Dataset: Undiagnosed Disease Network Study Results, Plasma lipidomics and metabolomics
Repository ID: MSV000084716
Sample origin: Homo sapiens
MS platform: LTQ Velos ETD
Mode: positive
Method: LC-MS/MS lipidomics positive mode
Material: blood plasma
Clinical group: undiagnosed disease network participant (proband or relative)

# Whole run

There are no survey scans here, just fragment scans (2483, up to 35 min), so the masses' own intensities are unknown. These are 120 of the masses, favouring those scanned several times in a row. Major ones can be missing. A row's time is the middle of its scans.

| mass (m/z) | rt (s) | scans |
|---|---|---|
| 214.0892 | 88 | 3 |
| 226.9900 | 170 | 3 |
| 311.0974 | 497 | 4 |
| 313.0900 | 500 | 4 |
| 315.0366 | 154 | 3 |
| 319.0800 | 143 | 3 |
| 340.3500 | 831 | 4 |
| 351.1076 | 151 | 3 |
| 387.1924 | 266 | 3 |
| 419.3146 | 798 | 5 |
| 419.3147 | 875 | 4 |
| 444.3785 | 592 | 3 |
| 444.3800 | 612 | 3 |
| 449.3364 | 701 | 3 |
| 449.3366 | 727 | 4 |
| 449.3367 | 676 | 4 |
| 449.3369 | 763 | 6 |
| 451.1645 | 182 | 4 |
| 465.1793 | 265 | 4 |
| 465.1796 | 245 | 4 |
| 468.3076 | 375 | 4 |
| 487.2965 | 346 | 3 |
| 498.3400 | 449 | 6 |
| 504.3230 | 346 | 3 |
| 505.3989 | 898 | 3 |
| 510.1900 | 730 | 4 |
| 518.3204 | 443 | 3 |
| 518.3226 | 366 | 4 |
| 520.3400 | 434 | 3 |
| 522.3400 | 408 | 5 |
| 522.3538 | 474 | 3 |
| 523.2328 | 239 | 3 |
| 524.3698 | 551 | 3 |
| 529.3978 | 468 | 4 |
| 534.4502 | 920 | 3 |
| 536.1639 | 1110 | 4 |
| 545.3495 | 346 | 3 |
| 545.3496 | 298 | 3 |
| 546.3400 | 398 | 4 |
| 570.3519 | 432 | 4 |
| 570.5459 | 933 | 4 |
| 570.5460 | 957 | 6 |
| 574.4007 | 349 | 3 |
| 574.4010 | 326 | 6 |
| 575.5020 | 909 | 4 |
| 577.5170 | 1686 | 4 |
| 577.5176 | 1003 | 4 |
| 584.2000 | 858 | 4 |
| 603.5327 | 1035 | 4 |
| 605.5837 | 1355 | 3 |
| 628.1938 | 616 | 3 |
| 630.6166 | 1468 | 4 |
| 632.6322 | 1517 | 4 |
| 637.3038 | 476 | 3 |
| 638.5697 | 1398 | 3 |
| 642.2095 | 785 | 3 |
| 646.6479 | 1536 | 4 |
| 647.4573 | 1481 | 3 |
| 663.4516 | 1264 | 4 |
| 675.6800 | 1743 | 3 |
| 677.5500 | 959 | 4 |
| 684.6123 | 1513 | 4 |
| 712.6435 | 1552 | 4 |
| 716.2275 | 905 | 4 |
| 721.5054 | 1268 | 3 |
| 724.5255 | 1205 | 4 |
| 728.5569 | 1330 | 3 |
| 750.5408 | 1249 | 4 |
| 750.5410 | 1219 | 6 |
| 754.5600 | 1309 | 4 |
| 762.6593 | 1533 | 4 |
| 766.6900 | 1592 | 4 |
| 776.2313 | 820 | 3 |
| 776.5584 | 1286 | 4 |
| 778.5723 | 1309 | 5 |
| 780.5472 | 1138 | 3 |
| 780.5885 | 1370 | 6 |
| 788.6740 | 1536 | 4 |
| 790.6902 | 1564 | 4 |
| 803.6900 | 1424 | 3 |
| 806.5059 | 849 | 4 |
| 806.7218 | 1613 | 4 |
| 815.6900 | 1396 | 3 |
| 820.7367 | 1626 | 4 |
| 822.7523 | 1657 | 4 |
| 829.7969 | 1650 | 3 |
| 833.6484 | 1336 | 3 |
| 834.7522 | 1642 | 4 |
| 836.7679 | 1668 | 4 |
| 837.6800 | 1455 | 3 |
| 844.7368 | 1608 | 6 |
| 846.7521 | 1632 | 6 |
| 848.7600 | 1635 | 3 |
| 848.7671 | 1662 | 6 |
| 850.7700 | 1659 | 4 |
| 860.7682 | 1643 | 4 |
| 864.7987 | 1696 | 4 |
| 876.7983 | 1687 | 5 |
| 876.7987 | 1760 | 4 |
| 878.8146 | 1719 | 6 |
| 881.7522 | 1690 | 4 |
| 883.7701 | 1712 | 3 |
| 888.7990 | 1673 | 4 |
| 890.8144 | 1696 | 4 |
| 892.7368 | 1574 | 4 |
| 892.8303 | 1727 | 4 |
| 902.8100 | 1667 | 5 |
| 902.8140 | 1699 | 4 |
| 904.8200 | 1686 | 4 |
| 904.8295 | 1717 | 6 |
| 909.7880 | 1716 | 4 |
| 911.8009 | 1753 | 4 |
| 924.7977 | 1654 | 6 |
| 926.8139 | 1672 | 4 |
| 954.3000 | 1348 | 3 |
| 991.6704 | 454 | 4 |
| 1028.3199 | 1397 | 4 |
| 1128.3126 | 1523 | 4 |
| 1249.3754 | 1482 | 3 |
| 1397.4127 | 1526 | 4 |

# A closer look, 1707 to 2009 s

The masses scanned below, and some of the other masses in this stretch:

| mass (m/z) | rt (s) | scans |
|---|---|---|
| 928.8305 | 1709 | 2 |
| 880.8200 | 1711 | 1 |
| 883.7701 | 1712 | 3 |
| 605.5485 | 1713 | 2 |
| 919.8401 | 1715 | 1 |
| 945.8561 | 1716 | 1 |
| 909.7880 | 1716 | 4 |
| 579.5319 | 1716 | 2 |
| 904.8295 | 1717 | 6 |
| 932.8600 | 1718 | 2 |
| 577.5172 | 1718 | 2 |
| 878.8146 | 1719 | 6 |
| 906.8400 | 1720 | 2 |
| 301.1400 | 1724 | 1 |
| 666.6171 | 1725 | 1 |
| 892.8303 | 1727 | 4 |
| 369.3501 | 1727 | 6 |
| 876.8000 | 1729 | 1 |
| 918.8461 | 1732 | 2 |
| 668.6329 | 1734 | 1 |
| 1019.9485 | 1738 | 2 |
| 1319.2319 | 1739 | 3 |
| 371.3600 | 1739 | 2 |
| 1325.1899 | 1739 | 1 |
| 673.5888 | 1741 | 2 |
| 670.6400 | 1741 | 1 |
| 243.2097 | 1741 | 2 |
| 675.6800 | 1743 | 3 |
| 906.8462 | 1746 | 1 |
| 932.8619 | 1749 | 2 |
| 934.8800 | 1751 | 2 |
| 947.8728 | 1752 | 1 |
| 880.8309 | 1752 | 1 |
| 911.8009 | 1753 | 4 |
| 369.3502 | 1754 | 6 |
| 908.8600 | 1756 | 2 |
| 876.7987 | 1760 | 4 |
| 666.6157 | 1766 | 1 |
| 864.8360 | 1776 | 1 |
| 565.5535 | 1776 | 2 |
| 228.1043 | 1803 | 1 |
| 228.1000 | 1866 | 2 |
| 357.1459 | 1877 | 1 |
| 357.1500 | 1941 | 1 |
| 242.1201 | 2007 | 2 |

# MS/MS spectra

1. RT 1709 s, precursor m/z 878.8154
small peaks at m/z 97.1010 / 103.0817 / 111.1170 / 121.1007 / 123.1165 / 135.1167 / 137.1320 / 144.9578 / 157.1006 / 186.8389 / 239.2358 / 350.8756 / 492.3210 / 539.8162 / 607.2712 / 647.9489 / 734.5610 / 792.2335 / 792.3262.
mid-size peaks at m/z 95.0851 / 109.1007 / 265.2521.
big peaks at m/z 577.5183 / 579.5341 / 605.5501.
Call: [M+NH4]+ of TG 52:1, C55H104O6 (rule-based lipid annotation). Sum composition; the individual chains are not resolved.
Peaks: 95.0851: C7H11+; 97.1010: C7H13+; 109.1007: C8H13+; 111.1170: C8H15+; 121.1007: C9H13+; 123.1165: C9H15+; 135.1167: C10H15+; 137.1320: C10H17+; 239.2358: C16H31O+; 265.2521: C18H33O+; 577.5183: C37H69O4+; 579.5341: C37H71O4+; 605.5501: C39H73O4+

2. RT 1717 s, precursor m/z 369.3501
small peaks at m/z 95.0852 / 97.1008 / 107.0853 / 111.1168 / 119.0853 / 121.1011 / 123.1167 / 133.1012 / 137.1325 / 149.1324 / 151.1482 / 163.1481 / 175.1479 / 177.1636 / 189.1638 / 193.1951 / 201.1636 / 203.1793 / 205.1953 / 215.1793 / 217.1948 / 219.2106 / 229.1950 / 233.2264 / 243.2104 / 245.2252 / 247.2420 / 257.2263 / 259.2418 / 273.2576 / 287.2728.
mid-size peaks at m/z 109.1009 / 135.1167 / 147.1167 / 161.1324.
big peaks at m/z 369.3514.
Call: The ion is C27H45+. (p = 1.00).
Peaks: 95.0852: C7H11+; 97.1008: C7H13+; 107.0853: C8H11+; 109.1009: C8H13+; 111.1168: C8H15+; 119.0853: C9H11+; 121.1011: C9H13+; 123.1167: C9H15+; 133.1012: C10H13+; 135.1167: C10H15+; 137.1325: C10H17+; 147.1167: C11H15+; 149.1324: C11H17+; 151.1482: C11H19+; 161.1324: C12H17+; 163.1481: C12H19+; 175.1479: C13H19+; 177.1636: C13H21+; 189.1638: C14H21+; 193.1951: C14H25+; 201.1636: C15H21+; 203.1793: C15H23+; 205.1953: C15H25+; 215.1793: C16H23+; 217.1948: C16H25+; 219.2106: C16H27+; 229.1950: C17H25+; 233.2264: C17H29+; 243.2104: C18H27+; 245.2252: C18H29+; 247.2420: C18H31+; 257.2263: C19H29+; 259.2418: C19H31+; 273.2576: C20H33+ (C7H12 lost); 287.2728: C21H35+ (C6H10 lost); 369.3514: C27H45+ (precursor)

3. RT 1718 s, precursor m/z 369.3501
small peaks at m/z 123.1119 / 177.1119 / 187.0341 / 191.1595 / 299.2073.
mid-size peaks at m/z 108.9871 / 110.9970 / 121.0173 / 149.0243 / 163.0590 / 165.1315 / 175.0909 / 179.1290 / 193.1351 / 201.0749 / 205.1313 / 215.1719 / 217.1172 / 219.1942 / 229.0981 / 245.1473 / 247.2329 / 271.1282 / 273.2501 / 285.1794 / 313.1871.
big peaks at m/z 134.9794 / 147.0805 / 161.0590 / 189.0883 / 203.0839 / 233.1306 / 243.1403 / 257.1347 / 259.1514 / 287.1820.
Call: The ion is C27H45+. This scan alone may not settle the call. Some main peaks are unassigned, so the spectrum may be mixed.

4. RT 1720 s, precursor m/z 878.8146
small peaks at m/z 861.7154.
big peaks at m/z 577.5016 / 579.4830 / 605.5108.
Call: Ion formula probably C55H108NO6+.

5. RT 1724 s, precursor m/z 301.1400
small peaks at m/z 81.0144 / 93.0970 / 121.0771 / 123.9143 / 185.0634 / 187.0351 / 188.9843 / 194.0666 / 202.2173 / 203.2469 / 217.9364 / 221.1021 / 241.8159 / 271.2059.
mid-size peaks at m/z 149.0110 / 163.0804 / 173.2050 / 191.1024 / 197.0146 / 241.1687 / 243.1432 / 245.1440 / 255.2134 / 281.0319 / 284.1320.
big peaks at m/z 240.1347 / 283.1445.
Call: Ion formula probably C16H22NaO4+. This scan alone may not settle the call.

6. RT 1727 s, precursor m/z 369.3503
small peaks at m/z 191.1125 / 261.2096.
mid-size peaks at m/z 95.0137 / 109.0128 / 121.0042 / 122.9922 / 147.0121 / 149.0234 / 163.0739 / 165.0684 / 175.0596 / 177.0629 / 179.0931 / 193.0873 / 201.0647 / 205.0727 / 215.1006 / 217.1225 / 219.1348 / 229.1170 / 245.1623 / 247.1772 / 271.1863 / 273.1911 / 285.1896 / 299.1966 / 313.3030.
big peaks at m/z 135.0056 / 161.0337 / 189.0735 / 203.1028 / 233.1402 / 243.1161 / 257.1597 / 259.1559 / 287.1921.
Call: The ion is C27H45+. This scan alone may not settle the call. Some main peaks are unassigned, so the spectrum may be mixed.

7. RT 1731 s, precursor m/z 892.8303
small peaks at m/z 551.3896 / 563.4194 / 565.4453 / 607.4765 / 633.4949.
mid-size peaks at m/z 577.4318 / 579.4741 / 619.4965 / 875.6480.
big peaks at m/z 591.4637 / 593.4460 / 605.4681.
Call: The ion is C56H110NO6+. This scan alone may not settle the call. Some main peaks are unassigned, so the spectrum may be mixed.

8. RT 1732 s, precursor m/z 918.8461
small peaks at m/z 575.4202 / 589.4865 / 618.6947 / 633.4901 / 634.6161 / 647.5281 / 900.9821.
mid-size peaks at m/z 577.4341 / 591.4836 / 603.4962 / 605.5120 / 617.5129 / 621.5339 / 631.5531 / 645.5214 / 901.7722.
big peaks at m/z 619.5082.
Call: Ion formula probably C58H112NO6+. Some main peaks are unassigned, so the spectrum may be mixed.

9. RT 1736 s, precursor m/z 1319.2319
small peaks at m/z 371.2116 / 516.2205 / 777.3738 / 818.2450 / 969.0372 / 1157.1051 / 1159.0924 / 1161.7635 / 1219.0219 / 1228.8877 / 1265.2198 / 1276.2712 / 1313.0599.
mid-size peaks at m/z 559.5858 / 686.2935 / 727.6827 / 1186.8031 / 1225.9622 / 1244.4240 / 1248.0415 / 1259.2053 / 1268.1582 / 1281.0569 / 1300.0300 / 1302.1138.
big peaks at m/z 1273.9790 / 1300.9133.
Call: Ion formula probably C90H160NO4+. Another ion of the same compound would help confirm this. Some main peaks are unassigned, so the spectrum may be mixed.

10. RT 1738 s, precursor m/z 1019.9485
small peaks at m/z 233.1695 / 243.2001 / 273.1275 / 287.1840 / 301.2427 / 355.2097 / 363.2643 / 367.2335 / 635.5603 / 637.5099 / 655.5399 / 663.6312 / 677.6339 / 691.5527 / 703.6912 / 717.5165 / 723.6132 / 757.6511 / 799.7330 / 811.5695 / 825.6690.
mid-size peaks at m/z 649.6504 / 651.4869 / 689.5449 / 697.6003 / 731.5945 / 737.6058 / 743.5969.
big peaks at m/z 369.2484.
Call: Ion formula probably C72H123O2+. This scan alone may not settle the call. Some main peaks are unassigned, so the spectrum may be mixed.

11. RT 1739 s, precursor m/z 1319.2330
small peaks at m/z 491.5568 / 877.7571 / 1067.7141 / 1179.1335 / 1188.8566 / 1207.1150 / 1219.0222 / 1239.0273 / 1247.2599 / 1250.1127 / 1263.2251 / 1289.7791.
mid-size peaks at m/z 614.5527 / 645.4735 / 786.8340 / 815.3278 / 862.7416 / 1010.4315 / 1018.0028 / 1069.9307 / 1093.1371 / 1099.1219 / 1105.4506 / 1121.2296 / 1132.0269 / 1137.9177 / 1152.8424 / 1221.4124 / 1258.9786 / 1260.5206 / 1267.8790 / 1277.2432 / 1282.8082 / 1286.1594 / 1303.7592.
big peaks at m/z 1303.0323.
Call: Ion formula probably C90H160NO4+. Another ion of the same compound would help confirm this. Some main peaks are unassigned, so the spectrum may be mixed.

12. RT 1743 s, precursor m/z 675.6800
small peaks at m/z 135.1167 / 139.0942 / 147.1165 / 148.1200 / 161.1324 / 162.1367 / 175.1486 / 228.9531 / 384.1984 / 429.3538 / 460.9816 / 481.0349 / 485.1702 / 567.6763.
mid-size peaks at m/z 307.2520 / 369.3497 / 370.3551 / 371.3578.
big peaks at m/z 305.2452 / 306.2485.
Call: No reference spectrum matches. No formula scored well. Fragments with one fitting formula: 161.1324 C12H17+, 147.1165 C11H15+.

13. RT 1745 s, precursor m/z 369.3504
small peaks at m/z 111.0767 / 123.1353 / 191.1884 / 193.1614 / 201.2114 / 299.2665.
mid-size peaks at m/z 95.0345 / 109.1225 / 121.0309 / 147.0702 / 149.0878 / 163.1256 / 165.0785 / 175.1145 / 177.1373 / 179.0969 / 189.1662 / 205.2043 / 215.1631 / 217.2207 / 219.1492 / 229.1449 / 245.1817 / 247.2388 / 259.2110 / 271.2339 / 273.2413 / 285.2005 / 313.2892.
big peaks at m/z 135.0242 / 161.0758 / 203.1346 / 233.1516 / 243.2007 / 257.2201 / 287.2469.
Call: Ion formula probably C27H45+. This scan alone may not settle the call. Some main peaks are unassigned, so the spectrum may be mixed.

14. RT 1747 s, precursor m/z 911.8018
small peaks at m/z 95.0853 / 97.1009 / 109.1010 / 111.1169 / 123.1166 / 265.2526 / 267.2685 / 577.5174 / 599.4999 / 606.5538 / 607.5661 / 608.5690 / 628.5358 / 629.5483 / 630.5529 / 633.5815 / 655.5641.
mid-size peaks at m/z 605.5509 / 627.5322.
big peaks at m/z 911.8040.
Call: Likely formula C57H108O6 ([M+Na]+, ion C57H108NaO6+). (p = 0.87).
Peaks: 95.0853: C7H11+; 97.1009: C7H13+; 109.1010: C8H13+; 265.2526: C18H33O+; 267.2685: C18H35O+; 599.4999: C37H68NaO4+; 605.5509: C39H73O4+; 607.5661: C39H75O4+; 627.5322: C39H72NaO4+; 633.5815: C41H77O4+; 655.5641: C41H76NaO4+; 911.8040: C57H108NaO6+ (precursor)

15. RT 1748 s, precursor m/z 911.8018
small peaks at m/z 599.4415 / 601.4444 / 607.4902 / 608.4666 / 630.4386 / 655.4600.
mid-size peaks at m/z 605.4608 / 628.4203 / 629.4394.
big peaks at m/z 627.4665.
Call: The ion is C57H108NaO6+. This scan alone may not settle the call. Some main peaks are unassigned, so the spectrum may be mixed.

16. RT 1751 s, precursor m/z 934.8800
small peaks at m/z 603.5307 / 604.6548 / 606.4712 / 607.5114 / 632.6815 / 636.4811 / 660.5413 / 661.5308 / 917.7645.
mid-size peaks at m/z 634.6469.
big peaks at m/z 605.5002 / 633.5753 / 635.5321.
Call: The ion is C59H116NO6+. This scan alone may not settle the call. Some main peaks are unassigned, so the spectrum may be mixed.

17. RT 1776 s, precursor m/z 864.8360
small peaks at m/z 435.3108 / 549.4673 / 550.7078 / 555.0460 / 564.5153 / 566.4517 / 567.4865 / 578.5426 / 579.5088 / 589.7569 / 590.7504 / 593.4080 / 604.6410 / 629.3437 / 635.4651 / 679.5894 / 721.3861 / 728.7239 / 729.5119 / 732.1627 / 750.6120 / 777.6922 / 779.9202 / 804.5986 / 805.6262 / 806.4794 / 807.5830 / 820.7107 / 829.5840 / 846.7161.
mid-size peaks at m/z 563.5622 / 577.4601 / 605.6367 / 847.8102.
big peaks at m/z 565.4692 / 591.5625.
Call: Ion formula probably C55H110NO5+.

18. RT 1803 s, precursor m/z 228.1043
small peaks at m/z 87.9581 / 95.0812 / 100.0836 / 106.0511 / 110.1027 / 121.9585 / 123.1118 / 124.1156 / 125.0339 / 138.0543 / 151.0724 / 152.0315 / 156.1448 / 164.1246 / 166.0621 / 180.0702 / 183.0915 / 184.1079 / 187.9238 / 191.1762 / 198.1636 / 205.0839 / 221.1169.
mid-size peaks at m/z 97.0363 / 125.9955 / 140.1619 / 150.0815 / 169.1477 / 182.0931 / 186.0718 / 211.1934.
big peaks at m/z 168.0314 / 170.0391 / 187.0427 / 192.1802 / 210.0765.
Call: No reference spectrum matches. No formula scored well. Fragments with one fitting formula: 138.0543 C7H8NO2+.

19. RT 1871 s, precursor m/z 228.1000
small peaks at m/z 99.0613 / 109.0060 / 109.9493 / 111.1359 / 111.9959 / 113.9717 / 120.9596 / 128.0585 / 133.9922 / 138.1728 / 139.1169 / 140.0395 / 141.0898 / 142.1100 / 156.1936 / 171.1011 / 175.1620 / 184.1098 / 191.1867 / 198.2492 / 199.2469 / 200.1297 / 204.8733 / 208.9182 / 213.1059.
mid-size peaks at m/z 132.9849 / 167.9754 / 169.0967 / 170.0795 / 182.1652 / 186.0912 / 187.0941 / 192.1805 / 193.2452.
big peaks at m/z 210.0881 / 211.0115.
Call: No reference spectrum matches. No formula scored well. Fragments with one fitting formula: 171.1011 C9H15O3+.

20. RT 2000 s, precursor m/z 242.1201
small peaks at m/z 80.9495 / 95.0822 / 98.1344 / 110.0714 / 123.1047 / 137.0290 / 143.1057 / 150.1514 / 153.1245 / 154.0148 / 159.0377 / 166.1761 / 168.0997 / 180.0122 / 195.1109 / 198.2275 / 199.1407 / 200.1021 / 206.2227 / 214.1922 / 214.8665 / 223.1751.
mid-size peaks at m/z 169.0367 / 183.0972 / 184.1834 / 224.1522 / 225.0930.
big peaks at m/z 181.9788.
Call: Ion formula probably C12H20NO2S+. This scan alone may not settle the call. Some main peaks are unassigned, so the spectrum may be mixed.

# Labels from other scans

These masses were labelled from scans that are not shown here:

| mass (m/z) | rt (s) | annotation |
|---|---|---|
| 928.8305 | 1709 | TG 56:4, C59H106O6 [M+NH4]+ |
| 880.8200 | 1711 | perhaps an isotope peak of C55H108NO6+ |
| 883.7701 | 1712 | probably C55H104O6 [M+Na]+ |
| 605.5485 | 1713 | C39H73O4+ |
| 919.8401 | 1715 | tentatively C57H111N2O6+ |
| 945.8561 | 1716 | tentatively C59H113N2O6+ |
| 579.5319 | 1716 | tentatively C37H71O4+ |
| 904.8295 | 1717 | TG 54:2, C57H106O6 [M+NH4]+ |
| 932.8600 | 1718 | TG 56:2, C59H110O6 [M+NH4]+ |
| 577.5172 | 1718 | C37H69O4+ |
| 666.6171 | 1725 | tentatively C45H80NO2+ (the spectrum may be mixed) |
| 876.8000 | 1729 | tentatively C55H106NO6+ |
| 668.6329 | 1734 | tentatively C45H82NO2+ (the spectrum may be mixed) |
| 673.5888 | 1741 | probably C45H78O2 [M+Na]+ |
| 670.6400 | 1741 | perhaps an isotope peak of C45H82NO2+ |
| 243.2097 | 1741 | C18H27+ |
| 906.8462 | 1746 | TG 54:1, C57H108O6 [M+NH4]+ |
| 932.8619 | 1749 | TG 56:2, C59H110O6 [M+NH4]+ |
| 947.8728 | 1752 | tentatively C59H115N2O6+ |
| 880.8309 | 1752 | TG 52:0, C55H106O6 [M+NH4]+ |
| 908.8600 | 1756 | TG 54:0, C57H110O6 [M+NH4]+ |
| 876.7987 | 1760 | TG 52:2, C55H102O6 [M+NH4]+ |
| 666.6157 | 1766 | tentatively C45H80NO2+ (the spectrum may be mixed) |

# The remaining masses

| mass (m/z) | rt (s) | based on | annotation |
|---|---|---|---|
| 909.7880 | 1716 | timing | probably [M+Na]+ of the molecule that gives 904.8295 (TG 54:2) |
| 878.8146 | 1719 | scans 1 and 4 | TG 52:1, C55H104O6 [M+NH4]+ |
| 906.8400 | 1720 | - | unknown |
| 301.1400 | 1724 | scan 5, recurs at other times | tentatively C16H22NaO4+ (perhaps background, or a peak's tail) |
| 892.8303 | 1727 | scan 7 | probably C56H110NO6+ (the spectrum may be mixed) |
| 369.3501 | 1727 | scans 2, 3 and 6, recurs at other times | C27H45+ (perhaps background, or a peak's tail) |
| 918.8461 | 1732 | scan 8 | tentatively C58H112NO6+ (the spectrum may be mixed) |
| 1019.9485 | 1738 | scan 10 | tentatively C72H123O2+ (the spectrum may be mixed) |
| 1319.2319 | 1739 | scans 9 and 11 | tentatively C90H160NO4+ (the spectrum may be mixed) |
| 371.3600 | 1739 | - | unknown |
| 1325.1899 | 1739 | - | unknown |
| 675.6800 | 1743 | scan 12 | unknown |
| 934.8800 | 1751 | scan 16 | probably C59H116NO6+ (the spectrum may be mixed) |
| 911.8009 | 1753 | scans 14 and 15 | probably C57H108O6 [M+Na]+ |
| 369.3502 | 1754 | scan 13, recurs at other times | tentatively C27H45+ (the spectrum may be mixed) (perhaps background, or a peak's tail) |
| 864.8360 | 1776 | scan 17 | tentatively C55H110NO5+ |
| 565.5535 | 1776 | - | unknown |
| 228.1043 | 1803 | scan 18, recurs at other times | unknown (perhaps background, or a peak's tail) |
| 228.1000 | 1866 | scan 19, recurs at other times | unknown (perhaps background, or a peak's tail) |
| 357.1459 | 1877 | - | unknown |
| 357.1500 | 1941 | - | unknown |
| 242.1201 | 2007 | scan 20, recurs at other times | tentatively C12H20NO2S+ (the spectrum may be mixed) (perhaps background, or a peak's tail) |

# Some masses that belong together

- At 1717 s, 2 masses probably come from one molecule, TG 54:2 (C57H106O6): 904.8295 [M+NH4]+ and 909.7880 [M+Na]+.